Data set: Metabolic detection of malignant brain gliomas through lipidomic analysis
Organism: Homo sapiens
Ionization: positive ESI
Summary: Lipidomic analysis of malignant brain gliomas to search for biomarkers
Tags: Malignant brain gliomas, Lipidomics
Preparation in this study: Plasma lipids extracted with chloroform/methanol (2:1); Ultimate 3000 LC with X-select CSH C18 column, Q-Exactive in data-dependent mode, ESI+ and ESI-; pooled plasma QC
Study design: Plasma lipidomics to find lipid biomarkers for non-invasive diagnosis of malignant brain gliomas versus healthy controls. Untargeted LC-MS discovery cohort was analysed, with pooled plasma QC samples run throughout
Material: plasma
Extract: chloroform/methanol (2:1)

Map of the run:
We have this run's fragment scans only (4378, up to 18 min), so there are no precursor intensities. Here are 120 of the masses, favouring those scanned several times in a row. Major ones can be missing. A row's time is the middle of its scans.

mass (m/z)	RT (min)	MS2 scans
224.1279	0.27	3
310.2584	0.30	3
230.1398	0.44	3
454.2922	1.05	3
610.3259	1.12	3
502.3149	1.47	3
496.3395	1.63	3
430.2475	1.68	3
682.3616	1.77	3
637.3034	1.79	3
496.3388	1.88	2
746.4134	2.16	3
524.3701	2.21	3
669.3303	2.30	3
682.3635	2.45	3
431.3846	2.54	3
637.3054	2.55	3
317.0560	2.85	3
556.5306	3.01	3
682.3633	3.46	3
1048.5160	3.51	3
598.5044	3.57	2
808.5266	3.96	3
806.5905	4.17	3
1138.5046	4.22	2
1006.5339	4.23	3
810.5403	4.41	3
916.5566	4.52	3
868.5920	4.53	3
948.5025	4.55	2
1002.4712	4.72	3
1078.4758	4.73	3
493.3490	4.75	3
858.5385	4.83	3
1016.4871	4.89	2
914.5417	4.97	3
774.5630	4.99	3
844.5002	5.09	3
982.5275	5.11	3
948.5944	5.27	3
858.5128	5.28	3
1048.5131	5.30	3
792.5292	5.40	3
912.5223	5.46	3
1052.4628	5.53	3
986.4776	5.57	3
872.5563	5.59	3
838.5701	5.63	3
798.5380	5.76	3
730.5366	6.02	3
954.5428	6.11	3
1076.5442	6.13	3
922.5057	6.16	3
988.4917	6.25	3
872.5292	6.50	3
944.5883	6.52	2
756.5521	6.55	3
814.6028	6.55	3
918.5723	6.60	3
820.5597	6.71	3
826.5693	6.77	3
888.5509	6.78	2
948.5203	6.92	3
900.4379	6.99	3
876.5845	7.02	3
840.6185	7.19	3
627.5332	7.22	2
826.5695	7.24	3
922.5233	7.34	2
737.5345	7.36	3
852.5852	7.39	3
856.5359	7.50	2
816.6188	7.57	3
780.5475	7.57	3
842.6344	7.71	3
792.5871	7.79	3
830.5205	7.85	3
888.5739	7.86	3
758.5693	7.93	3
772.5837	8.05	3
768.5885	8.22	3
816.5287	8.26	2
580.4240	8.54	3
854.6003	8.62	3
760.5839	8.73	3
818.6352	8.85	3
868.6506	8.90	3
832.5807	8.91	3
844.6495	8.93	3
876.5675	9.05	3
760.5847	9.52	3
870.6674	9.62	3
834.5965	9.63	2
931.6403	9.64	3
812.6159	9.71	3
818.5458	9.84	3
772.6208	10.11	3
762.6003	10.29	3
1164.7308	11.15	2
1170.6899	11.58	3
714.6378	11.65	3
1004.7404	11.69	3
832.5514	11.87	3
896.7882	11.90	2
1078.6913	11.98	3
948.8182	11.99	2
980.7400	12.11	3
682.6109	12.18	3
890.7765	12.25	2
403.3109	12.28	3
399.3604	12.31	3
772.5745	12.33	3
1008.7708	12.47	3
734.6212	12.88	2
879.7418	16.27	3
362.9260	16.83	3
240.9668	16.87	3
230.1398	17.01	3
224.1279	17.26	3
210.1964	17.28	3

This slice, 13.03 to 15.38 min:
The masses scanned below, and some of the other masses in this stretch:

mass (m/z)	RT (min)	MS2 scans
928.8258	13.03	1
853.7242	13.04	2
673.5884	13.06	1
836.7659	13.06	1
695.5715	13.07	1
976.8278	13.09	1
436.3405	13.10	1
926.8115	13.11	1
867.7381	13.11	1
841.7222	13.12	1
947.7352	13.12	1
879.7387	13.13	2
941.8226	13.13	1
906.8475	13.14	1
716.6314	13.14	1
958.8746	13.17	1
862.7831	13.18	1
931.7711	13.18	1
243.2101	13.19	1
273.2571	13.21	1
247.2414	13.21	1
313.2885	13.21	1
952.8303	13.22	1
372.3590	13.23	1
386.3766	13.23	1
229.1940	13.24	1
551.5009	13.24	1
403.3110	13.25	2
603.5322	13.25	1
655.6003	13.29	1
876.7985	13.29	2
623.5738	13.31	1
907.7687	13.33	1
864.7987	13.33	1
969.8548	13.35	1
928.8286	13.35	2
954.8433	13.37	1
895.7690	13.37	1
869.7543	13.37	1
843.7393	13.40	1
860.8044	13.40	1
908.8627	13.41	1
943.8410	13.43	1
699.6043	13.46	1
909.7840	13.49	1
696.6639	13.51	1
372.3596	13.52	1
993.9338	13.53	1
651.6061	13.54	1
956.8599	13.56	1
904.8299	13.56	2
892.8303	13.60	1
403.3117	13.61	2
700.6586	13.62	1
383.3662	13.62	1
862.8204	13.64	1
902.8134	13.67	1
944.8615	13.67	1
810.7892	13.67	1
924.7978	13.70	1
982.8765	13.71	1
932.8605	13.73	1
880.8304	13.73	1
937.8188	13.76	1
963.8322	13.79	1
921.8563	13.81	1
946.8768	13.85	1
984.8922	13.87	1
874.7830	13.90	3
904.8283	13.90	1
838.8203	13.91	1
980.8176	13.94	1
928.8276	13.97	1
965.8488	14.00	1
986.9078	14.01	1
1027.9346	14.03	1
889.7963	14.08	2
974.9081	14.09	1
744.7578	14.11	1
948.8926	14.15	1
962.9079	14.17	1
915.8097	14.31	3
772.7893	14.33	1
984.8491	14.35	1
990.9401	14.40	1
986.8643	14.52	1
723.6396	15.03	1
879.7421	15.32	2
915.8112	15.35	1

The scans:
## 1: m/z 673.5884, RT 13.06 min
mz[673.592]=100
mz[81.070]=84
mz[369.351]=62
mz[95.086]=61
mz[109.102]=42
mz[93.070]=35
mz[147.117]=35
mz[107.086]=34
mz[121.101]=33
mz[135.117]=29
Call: Likely the lipid CE 20:4 (C47H76O2, [M+H]+).
Assigned peaks:
- m/z 81.070 C6H9+
- m/z 93.070 C7H9+
- m/z 95.086 C7H11+
- m/z 107.086 C8H11+
- m/z 109.102 C8H13+
- m/z 121.101 C9H13+
- m/z 135.117 C10H15+
- m/z 147.117 C11H15+
- m/z 369.351 C27H45+
- m/z 673.592 C47H77O2+ precursor

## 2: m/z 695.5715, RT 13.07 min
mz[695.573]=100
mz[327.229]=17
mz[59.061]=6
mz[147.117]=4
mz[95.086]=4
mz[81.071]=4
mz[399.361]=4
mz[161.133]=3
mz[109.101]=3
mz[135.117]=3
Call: Comes out with scan 1, and the two masses fit one molecule, C47H76O2, as [M+H]+ there and [M+Na]+ here. A weak lead: CE 20:4, C47H76O2, [M+Na]+.
Assigned peaks:
- m/z 81.071 C6H9+
- m/z 95.086 C7H11+
- m/z 109.101 C8H13+
- m/z 135.117 C10H15+
- m/z 147.117 C11H15+
- m/z 161.133 C12H17+
- m/z 327.229 C20H32NaO2+
- m/z 695.573 C47H76NaO2+ precursor

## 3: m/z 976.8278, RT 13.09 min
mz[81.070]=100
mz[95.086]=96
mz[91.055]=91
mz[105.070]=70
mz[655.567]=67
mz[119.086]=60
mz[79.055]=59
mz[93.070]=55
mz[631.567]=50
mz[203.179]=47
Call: Composition C63H110NO6+; not identified further. Likely class: Glycerolipids.
Assigned peaks:
- m/z 79.055 C6H7+
- m/z 81.070 C6H9+
- m/z 91.055 C7H7+
- m/z 93.070 C7H9+
- m/z 95.086 C7H11+
- m/z 105.070 C8H9+
- m/z 119.086 C9H11+
- m/z 203.179 C15H23+
- m/z 631.567 C41H75O4+
- m/z 655.567 C43H75O4+

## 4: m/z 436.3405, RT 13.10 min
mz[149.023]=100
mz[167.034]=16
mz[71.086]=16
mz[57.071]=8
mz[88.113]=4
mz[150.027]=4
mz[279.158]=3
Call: C26H46NO4+; most likely C26H42O4 as [M+NH4]+. No structure assigned. Likely class: Benzene and substituted derivatives.
Possible structures for C26H42O4 [M+NH4]+ (probability):
- Dinonyl phthalate, CCCCCCCCCOC(=O)c1ccccc1C(=O)OCCCCCCCCC: 11%
- Octyl decyl phthalate, CCCCCCCCCCOC(=O)c1ccccc1C(=O)OCCCCCCCC: 5%
- 1-O-heptyl 2-O-undecyl benzene-1,2-dicarboxylate, CCCCCCCCCCCOC(=O)c1ccccc1C(=O)OCCCCCCC: 4%
- bis(2-ethylheptyl) benzene-1,2-dicarboxylate, CCCCCC(CC)COC(=O)c1ccccc1C(=O)OCC(CC)CCCCC: 3%
- none of these: 77%
Assigned peaks:
- m/z 57.071 C4H9+
- m/z 71.086 C5H11+
- m/z 149.023 C8H5O3+
- m/z 167.034 C8H7O4+

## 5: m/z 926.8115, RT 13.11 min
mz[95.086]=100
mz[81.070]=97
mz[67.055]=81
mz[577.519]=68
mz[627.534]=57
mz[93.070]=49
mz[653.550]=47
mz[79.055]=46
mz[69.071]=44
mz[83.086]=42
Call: Composition C59H108NO6+; not identified further.
Assigned peaks:
- m/z 67.055 C5H7+
- m/z 69.071 C5H9+
- m/z 79.055 C6H7+
- m/z 81.070 C6H9+
- m/z 83.086 C6H11+
- m/z 93.070 C7H9+
- m/z 95.086 C7H11+
- m/z 577.519 C37H69O4+
- m/z 627.534 C41H71O4+
- m/z 653.550 C43H73O4+

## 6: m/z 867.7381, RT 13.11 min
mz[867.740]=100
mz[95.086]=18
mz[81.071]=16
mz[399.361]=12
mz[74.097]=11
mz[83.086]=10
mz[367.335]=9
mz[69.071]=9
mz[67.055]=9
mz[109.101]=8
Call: Ion formula probably C54H100NaO6+.
Assigned peaks:
- m/z 67.055 C5H7+
- m/z 69.071 C5H9+
- m/z 81.071 C6H9+
- m/z 83.086 C6H11+
- m/z 95.086 C7H11+
- m/z 109.101 C8H13+
- m/z 867.740 C54H100NaO6+ precursor

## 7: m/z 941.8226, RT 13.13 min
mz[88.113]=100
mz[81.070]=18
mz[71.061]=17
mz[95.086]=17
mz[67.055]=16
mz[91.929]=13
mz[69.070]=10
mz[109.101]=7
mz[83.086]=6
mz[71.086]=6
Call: Ion formula probably C59H109N2O6+. Another ion of the same compound would help confirm this.
Assigned peaks:
- m/z 67.055 C5H7+
- m/z 69.070 C5H9+
- m/z 71.061 C3H7N2+
- m/z 71.086 C5H11+
- m/z 81.070 C6H9+
- m/z 83.086 C6H11+
- m/z 88.113 C5H14N+
- m/z 95.086 C7H11+
- m/z 109.101 C8H13+

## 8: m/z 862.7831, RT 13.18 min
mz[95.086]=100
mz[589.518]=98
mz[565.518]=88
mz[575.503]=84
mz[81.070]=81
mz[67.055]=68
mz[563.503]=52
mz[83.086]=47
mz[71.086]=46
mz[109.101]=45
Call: Level 3: TG 51:2 | C54H100O6 | [M+NH4]+.
Assigned peaks:
- m/z 67.055 C5H7+
- m/z 71.086 C5H11+
- m/z 81.070 C6H9+
- m/z 83.086 C6H11+
- m/z 95.086 C7H11+
- m/z 109.101 C8H13+
- m/z 563.503 C36H67O4+
- m/z 565.518 C36H69O4+
- m/z 575.503 C37H67O4+
- m/z 589.518 C38H69O4+

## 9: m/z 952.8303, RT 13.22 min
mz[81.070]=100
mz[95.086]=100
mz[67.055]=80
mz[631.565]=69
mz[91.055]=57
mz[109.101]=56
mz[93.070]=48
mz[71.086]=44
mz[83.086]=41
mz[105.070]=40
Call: Ion formula probably C61H110NO6+.
Assigned peaks:
- m/z 67.055 C5H7+
- m/z 71.086 C5H11+
- m/z 81.070 C6H9+
- m/z 83.086 C6H11+
- m/z 91.055 C7H7+
- m/z 93.070 C7H9+
- m/z 95.086 C7H11+
- m/z 105.070 C8H9+
- m/z 109.101 C8H13+
- m/z 631.565 C41H75O4+

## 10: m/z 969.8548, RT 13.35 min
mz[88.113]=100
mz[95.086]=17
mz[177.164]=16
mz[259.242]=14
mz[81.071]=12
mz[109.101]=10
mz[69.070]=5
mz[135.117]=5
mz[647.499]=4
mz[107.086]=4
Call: Composition C61H113N2O6+; not identified further. Another ion of the same compound would help confirm this.
Assigned peaks:
- m/z 69.070 C5H9+
- m/z 81.071 C6H9+
- m/z 88.113 C5H14N+
- m/z 95.086 C7H11+
- m/z 107.086 C8H11+
- m/z 109.101 C8H13+
- m/z 135.117 C10H15+
- m/z 177.164 C13H21+
- m/z 259.242 C19H31+
- m/z 647.499 C38H67N2O6+

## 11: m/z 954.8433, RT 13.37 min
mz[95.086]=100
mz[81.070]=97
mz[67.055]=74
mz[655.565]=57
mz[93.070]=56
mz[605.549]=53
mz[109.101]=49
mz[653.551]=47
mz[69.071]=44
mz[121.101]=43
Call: [M+NH4]+ of TG 58:5, C61H108O6 (rule-based lipid annotation).
Assigned peaks:
- m/z 67.055 C5H7+
- m/z 69.071 C5H9+
- m/z 81.070 C6H9+
- m/z 93.070 C7H9+
- m/z 95.086 C7H11+
- m/z 109.101 C8H13+
- m/z 121.101 C9H13+
- m/z 605.549 C39H73O4+
- m/z 653.551 C43H73O4+
- m/z 655.565 C43H75O4+

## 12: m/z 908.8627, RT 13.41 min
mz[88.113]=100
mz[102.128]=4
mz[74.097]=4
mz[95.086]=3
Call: Composition C57H114NO6+; not identified further.

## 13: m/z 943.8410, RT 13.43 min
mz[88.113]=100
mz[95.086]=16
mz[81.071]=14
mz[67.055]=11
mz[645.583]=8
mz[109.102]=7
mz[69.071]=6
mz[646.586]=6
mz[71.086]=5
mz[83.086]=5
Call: Composition C59H111N2O6+; not identified further. Another ion of the same compound would help confirm this.
Assigned peaks:
- m/z 67.055 C5H7+
- m/z 69.071 C5H9+
- m/z 71.086 C5H11+
- m/z 81.071 C6H9+
- m/z 83.086 C6H11+
- m/z 88.113 C5H14N+
- m/z 95.086 C7H11+
- m/z 109.102 C8H13+

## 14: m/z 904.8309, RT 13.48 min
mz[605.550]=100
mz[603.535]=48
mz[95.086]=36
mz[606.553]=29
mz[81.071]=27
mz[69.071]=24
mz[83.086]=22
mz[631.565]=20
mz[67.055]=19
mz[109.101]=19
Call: [M+NH4]+ of TG 54:2, C57H106O6 (rule-based lipid annotation).
Assigned peaks:
- m/z 67.055 C5H7+
- m/z 69.071 C5H9+
- m/z 81.071 C6H9+
- m/z 83.086 C6H11+
- m/z 95.086 C7H11+
- m/z 109.101 C8H13+
- m/z 603.535 C39H71O4+
- m/z 605.550 C39H73O4+
- m/z 631.565 C41H75O4+

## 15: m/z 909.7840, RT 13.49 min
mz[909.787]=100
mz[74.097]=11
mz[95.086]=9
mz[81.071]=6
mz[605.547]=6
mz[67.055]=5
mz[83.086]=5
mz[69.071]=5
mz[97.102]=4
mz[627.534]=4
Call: Comes out with scan 14, and the two masses fit one molecule, C57H106O6, as [M+NH4]+ there and [M+Na]+ here. The ion is then C57H106NaO6+.
Assigned peaks:
- m/z 67.055 C5H7+
- m/z 69.071 C5H9+
- m/z 81.071 C6H9+
- m/z 83.086 C6H11+
- m/z 95.086 C7H11+
- m/z 97.102 C7H13+
- m/z 605.547 C37H74NaO4+
- m/z 909.787 C57H106NaO6+ precursor

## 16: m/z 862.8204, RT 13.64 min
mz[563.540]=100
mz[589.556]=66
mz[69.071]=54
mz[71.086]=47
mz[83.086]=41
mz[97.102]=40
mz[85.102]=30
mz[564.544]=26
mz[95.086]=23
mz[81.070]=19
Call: C55H108NO5+; most likely C55H104O5 as [M+NH4]+. No structure assigned. Likely class: Glycerolipids.
Assigned peaks:
- m/z 69.071 C5H9+
- m/z 71.086 C5H11+
- m/z 81.070 C6H9+
- m/z 83.086 C6H11+
- m/z 85.102 C6H13+
- m/z 95.086 C7H11+
- m/z 97.102 C7H13+
- m/z 563.540 C37H71O3+
- m/z 589.556 C39H73O3+

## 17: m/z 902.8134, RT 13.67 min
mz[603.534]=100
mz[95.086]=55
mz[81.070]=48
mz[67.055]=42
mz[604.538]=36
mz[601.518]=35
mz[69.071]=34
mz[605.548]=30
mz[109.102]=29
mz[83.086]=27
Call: Composition C55H109NNaO6+; not identified further. Another ion of the same compound would help confirm this.
Assigned peaks:
- m/z 67.055 C5H7+
- m/z 69.071 C5H9+
- m/z 81.070 C6H9+
- m/z 83.086 C6H11+
- m/z 95.086 C7H11+
- m/z 109.102 C8H13+
- m/z 601.518 C37H70NaO4+
- m/z 603.534 C37H72NaO4+

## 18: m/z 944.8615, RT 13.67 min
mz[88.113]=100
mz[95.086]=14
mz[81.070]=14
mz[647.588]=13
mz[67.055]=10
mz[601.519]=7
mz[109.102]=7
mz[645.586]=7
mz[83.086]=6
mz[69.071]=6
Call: Composition C60H114NO6+; not identified further.
Assigned peaks:
- m/z 67.055 C5H7+
- m/z 69.071 C5H9+
- m/z 81.070 C6H9+
- m/z 83.086 C6H11+
- m/z 95.086 C7H11+
- m/z 109.102 C8H13+
- m/z 601.519 C39H69O4+
- m/z 645.586 C42H77O4+
- m/z 647.588 C41H77NO4+•

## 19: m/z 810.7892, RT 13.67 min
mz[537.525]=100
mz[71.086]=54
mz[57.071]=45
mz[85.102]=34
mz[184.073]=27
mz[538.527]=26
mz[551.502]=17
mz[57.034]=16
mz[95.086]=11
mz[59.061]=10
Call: Ion formula probably C51H104NO5+.
Assigned peaks:
- m/z 57.034 C3H5O+
- m/z 57.071 C4H9+
- m/z 71.086 C5H11+
- m/z 85.102 C6H13+
- m/z 95.086 C7H11+
- m/z 537.525 C35H69O3+

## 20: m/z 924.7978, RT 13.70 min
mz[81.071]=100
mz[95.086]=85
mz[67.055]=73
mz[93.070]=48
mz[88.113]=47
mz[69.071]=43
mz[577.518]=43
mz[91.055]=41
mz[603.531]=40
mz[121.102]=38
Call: Composition C57H107NNaO6+; not identified further. Another ion of the same compound would help confirm this.
Assigned peaks:
- m/z 67.055 C5H7+
- m/z 69.071 C5H9+
- m/z 81.071 C6H9+
- m/z 88.113 C5H14N+
- m/z 91.055 C7H7+
- m/z 93.070 C7H9+
- m/z 95.086 C7H11+
- m/z 121.102 C9H13+
- m/z 603.531 C37H72NaO4+

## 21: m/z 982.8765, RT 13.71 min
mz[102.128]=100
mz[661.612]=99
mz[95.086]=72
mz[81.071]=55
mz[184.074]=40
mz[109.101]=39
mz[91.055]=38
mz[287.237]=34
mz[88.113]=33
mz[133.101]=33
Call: Precursor ion composition C63H116NO6+; no structure assigned.
Assigned peaks:
- m/z 81.071 C6H9+
- m/z 88.113 C5H14N+
- m/z 91.055 C7H7+
- m/z 95.086 C7H11+
- m/z 102.128 C6H16N+
- m/z 109.101 C8H13+
- m/z 133.101 C10H13+
- m/z 287.237 C20H31O+
- m/z 661.612 C43H81O4+

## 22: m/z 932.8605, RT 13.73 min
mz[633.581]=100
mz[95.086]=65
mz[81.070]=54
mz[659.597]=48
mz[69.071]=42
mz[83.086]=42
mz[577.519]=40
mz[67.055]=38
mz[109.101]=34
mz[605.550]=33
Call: triacylglycerol; TG 56:2; C59H110O6; [M+NH4]+.
Assigned peaks:
- m/z 67.055 C5H7+
- m/z 69.071 C5H9+
- m/z 81.070 C6H9+
- m/z 83.086 C6H11+
- m/z 95.086 C7H11+
- m/z 109.101 C8H13+
- m/z 577.519 C37H69O4+
- m/z 605.550 C39H73O4+
- m/z 633.581 C41H77O4+
- m/z 659.597 C43H79O4+

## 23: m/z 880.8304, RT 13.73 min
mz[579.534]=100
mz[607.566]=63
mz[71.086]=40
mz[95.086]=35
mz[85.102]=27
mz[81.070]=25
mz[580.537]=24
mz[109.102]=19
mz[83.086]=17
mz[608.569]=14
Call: triacylglycerol; TG 52:0; C55H106O6; [M+NH4]+.
Assigned peaks:
- m/z 71.086 C5H11+
- m/z 81.070 C6H9+
- m/z 83.086 C6H11+
- m/z 85.102 C6H13+
- m/z 95.086 C7H11+
- m/z 109.102 C8H13+
- m/z 579.534 C37H71O4+
- m/z 607.566 C39H75O4+

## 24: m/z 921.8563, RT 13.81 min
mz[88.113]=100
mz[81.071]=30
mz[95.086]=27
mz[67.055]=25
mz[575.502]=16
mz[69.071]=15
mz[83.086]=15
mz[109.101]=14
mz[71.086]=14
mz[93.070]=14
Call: Composition C57H113N2O6+; not identified further. Another ion of the same compound would help confirm this.
Assigned peaks:
- m/z 67.055 C5H7+
- m/z 69.071 C5H9+
- m/z 71.086 C5H11+
- m/z 81.071 C6H9+
- m/z 83.086 C6H11+
- m/z 88.113 C5H14N+
- m/z 93.070 C7H9+
- m/z 95.086 C7H11+
- m/z 109.101 C8H13+
- m/z 575.502 C32H67N2O6+

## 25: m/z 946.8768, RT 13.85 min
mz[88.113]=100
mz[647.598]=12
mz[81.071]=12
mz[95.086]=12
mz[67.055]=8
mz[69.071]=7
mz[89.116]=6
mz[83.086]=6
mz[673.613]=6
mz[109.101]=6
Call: Composition C60H116NO6+; not identified further.
Assigned peaks:
- m/z 67.055 C5H7+
- m/z 69.071 C5H9+
- m/z 81.071 C6H9+
- m/z 83.086 C6H11+
- m/z 95.086 C7H11+
- m/z 109.101 C8H13+
- m/z 647.598 C42H79O4+
- m/z 673.613 C44H81O4+

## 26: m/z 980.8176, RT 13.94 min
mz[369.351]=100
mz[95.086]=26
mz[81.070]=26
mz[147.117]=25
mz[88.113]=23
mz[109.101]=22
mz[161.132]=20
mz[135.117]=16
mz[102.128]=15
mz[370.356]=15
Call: By mass alone: 161.132 C12H17+, 147.117 C11H15+, 135.117 C10H15+, 109.101 C8H13+, 102.128 C6H16N+, 95.086 C7H11+, 88.113 C5H14N+, 81.070 C6H9+. No confident formula. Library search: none.

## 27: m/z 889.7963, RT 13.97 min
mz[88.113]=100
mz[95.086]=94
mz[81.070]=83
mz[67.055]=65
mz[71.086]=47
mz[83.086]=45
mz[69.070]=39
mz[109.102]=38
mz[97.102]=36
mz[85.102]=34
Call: Composition C55H105N2O6+; not identified further. Another ion of the same compound would help confirm this.
Assigned peaks:
- m/z 67.055 C5H7+
- m/z 69.070 C5H9+
- m/z 71.086 C5H11+
- m/z 81.070 C6H9+
- m/z 83.086 C6H11+
- m/z 85.102 C6H13+
- m/z 88.113 C5H14N+
- m/z 95.086 C7H11+
- m/z 97.102 C7H13+
- m/z 109.102 C8H13+

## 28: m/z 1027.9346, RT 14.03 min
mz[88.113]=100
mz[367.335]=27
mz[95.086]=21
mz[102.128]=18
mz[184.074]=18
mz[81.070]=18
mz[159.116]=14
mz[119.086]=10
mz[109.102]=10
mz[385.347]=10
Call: Composition C65H123N2O6+; not identified further. Another ion of the same compound would help confirm this.
Assigned peaks:
- m/z 81.070 C6H9+
- m/z 88.113 C5H14N+
- m/z 95.086 C7H11+
- m/z 102.128 C6H16N+
- m/z 109.102 C8H13+
- m/z 119.086 C9H11+
- m/z 159.116 C12H15+
- m/z 385.347 C27H45O+

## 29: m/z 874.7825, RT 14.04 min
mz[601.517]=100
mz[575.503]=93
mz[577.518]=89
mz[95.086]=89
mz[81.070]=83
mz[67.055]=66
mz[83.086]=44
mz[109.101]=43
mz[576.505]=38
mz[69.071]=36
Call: Composition C55H104NO6+; not identified further.
Assigned peaks:
- m/z 67.055 C5H7+
- m/z 69.071 C5H9+
- m/z 81.070 C6H9+
- m/z 83.086 C6H11+
- m/z 95.086 C7H11+
- m/z 109.101 C8H13+
- m/z 575.503 C37H67O4+
- m/z 577.518 C37H69O4+
- m/z 601.517 C39H69O4+

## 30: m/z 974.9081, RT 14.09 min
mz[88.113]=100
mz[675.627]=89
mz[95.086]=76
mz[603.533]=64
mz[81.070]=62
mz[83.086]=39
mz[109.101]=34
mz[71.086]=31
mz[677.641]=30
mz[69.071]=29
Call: Composition C62H120NO6+; not identified further.
Assigned peaks:
- m/z 69.071 C5H9+
- m/z 71.086 C5H11+
- m/z 81.070 C6H9+
- m/z 83.086 C6H11+
- m/z 95.086 C7H11+
- m/z 109.101 C8H13+
- m/z 603.533 C39H71O4+
- m/z 675.627 C44H83O4+

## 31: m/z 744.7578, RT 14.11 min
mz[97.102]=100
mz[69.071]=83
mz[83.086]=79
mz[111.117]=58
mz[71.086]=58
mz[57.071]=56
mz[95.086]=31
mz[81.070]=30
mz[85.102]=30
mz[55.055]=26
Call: Ion formula probably C50H98NO2+.
Assigned peaks:
- m/z 55.055 C4H7+
- m/z 57.071 C4H9+
- m/z 69.071 C5H9+
- m/z 71.086 C5H11+
- m/z 81.070 C6H9+
- m/z 83.086 C6H11+
- m/z 85.102 C6H13+
- m/z 95.086 C7H11+
- m/z 97.102 C7H13+
- m/z 111.117 C8H15+

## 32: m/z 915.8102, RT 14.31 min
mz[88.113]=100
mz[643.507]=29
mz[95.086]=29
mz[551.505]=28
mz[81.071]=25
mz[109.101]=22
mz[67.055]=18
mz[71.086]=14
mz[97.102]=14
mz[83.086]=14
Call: Composition C57H107N2O6+; not identified further. Another ion of the same compound would help confirm this.
Assigned peaks:
- m/z 67.055 C5H7+
- m/z 71.086 C5H11+
- m/z 81.071 C6H9+
- m/z 83.086 C6H11+
- m/z 88.113 C5H14N+
- m/z 95.086 C7H11+
- m/z 97.102 C7H13+
- m/z 109.101 C8H13+
- m/z 551.505 C35H67O4+

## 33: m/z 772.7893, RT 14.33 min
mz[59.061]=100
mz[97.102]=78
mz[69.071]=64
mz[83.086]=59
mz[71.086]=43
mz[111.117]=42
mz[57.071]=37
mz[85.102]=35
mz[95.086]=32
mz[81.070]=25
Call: By mass alone: 111.117 C8H15+, 97.102 C7H13+, 95.086 C7H11+, 85.102 C6H13+, 83.086 C6H11+, 81.070 C6H9+, 71.086 C5H11+, 69.071 C5H9+, 59.061 C2H7N2+, 57.071 C4H9+. No confident formula. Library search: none.

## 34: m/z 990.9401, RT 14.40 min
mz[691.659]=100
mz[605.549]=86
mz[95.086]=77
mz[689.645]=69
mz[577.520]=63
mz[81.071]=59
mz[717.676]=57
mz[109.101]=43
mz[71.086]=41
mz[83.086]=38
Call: Composition C63H124NO6+; not identified further. Likely class: Glycerolipids.
Assigned peaks:
- m/z 71.086 C5H11+
- m/z 81.071 C6H9+
- m/z 83.086 C6H11+
- m/z 95.086 C7H11+
- m/z 109.101 C8H13+
- m/z 577.520 C37H69O4+
- m/z 605.549 C39H73O4+
- m/z 689.645 C45H85O4+
- m/z 691.659 C45H87O4+
- m/z 717.676 C47H89O4+

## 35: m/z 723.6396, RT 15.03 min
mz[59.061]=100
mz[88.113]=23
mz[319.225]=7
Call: By mass alone: 88.113 C5H14N+, 59.061 C2H7N2+. No confident formula. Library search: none.

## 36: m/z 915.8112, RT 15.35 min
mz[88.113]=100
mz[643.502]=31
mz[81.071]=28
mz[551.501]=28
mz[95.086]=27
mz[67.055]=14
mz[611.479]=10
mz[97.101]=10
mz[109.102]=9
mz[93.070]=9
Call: Composition C57H107N2O6+; not identified further. Another ion of the same compound would help confirm this.
Assigned peaks:
- m/z 67.055 C5H7+
- m/z 81.071 C6H9+
- m/z 88.113 C5H14N+
- m/z 93.070 C7H9+
- m/z 95.086 C7H11+
- m/z 97.101 C7H13+
- m/z 109.102 C8H13+

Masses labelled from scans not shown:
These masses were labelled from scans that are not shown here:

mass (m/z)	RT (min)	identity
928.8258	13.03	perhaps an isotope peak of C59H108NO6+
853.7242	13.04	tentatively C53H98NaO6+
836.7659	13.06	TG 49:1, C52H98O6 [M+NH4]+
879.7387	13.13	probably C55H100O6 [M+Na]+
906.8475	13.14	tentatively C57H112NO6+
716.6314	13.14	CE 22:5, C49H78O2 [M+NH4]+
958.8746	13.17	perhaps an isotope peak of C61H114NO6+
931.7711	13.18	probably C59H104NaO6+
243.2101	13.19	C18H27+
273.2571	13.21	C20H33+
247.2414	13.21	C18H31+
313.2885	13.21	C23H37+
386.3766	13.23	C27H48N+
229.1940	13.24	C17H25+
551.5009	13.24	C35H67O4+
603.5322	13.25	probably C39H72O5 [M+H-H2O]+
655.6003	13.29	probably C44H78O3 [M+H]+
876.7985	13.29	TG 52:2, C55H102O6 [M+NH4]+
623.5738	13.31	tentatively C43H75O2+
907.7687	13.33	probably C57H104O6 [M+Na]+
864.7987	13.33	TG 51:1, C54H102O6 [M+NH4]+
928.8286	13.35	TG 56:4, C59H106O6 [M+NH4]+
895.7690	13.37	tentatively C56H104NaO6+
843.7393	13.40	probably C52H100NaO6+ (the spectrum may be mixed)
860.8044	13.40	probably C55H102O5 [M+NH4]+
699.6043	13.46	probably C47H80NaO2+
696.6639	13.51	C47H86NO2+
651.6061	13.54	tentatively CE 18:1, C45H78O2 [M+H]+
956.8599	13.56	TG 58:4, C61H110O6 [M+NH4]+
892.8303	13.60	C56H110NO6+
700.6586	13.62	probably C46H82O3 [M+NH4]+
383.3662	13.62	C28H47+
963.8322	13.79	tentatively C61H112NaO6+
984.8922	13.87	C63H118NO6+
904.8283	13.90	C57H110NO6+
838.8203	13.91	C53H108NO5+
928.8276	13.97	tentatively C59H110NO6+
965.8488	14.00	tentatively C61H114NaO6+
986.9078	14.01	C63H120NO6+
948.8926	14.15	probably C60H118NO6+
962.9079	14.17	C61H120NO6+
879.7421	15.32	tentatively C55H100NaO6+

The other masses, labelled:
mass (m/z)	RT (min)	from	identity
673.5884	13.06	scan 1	likely CE 20:4, C47H76O2 [M+H]+
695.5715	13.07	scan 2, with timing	probably [M+Na]+ of the molecule that gives 673.5884 (likely CE 20:4)
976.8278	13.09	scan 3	C63H110NO6+
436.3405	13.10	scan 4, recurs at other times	probably C26H42O4 [M+NH4]+ (perhaps background, or a peak's tail)
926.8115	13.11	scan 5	C59H108NO6+
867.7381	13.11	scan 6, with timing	probably [M+Na]+ of the molecule that gives 862.7831 (TG 51:2)
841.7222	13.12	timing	probably [M+Na]+ of the molecule that gives 836.7659 (TG 49:1)
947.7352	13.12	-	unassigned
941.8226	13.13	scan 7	tentatively C59H109N2O6+
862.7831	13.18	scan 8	TG 51:2, C54H100O6 [M+NH4]+
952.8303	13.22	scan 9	tentatively C61H110NO6+
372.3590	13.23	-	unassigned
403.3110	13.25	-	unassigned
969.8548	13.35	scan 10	probably C61H113N2O6+
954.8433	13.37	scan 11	TG 58:5, C61H108O6 [M+NH4]+
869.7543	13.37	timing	probably [M+Na]+ of the molecule that gives 864.7987 (TG 51:1)
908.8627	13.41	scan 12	C57H114NO6+
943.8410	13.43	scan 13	probably C59H111N2O6+
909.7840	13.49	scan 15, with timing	probably [M+Na]+ of the molecule that gives 904.8299 (TG 54:2)
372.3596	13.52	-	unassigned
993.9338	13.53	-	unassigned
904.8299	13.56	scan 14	TG 54:2, C57H106O6 [M+NH4]+
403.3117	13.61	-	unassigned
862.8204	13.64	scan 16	probably C55H104O5 [M+NH4]+
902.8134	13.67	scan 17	probably C55H109NNaO6+
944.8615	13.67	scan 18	C60H114NO6+
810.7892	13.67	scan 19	tentatively C51H104NO5+
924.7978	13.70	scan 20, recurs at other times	probably C57H107NNaO6+ (perhaps background, or a peak's tail)
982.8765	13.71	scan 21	C63H116NO6+
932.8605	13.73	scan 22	TG 56:2, C59H110O6 [M+NH4]+
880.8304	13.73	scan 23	TG 52:0, C55H106O6 [M+NH4]+
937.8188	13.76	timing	probably [M+Na]+ of the molecule that gives 932.8605 (TG 56:2)
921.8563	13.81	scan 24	probably C57H113N2O6+
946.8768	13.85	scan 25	C60H116NO6+
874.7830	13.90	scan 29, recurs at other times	C55H104NO6+ (perhaps background, or a peak's tail)
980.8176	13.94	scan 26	unassigned
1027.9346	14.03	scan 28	probably C65H123N2O6+
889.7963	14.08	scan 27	probably C55H105N2O6+
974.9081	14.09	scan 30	C62H120NO6+
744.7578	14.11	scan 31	tentatively C50H98NO2+
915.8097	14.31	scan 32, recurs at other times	probably C57H107N2O6+ (perhaps background, or a peak's tail)
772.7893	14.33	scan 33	unassigned
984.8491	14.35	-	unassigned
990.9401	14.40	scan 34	C63H124NO6+
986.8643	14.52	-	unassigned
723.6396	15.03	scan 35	unassigned
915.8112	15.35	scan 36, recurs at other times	probably C57H107N2O6+ (perhaps background, or a peak's tail)

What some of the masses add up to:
- At 13.06 min, 2 masses probably come from one molecule, likely CE 20:4 (C47H76O2): 673.5884 [M+H]+ and 695.5715 [M+Na]+.
- At 13.06 min, 2 masses probably come from one molecule, TG 49:1 (C52H98O6): 836.7659 [M+NH4]+ and 841.7222 [M+Na]+.
- At 13.18 min, 2 masses probably come from one molecule, TG 51:2 (C54H100O6): 862.7831 [M+NH4]+ and 867.7381 [M+Na]+.
- At 13.33 min, 2 masses probably come from one molecule, TG 51:1 (C54H102O6): 864.7987 [M+NH4]+ and 869.7543 [M+Na]+.
- At 13.56 min, 2 masses probably come from one molecule, TG 54:2 (C57H106O6): 904.8299 [M+NH4]+ and 909.7840 [M+Na]+.
- At 13.73 min, 2 masses probably come from one molecule, TG 56:2 (C59H110O6): 932.8605 [M+NH4]+ and 937.8188 [M+Na]+.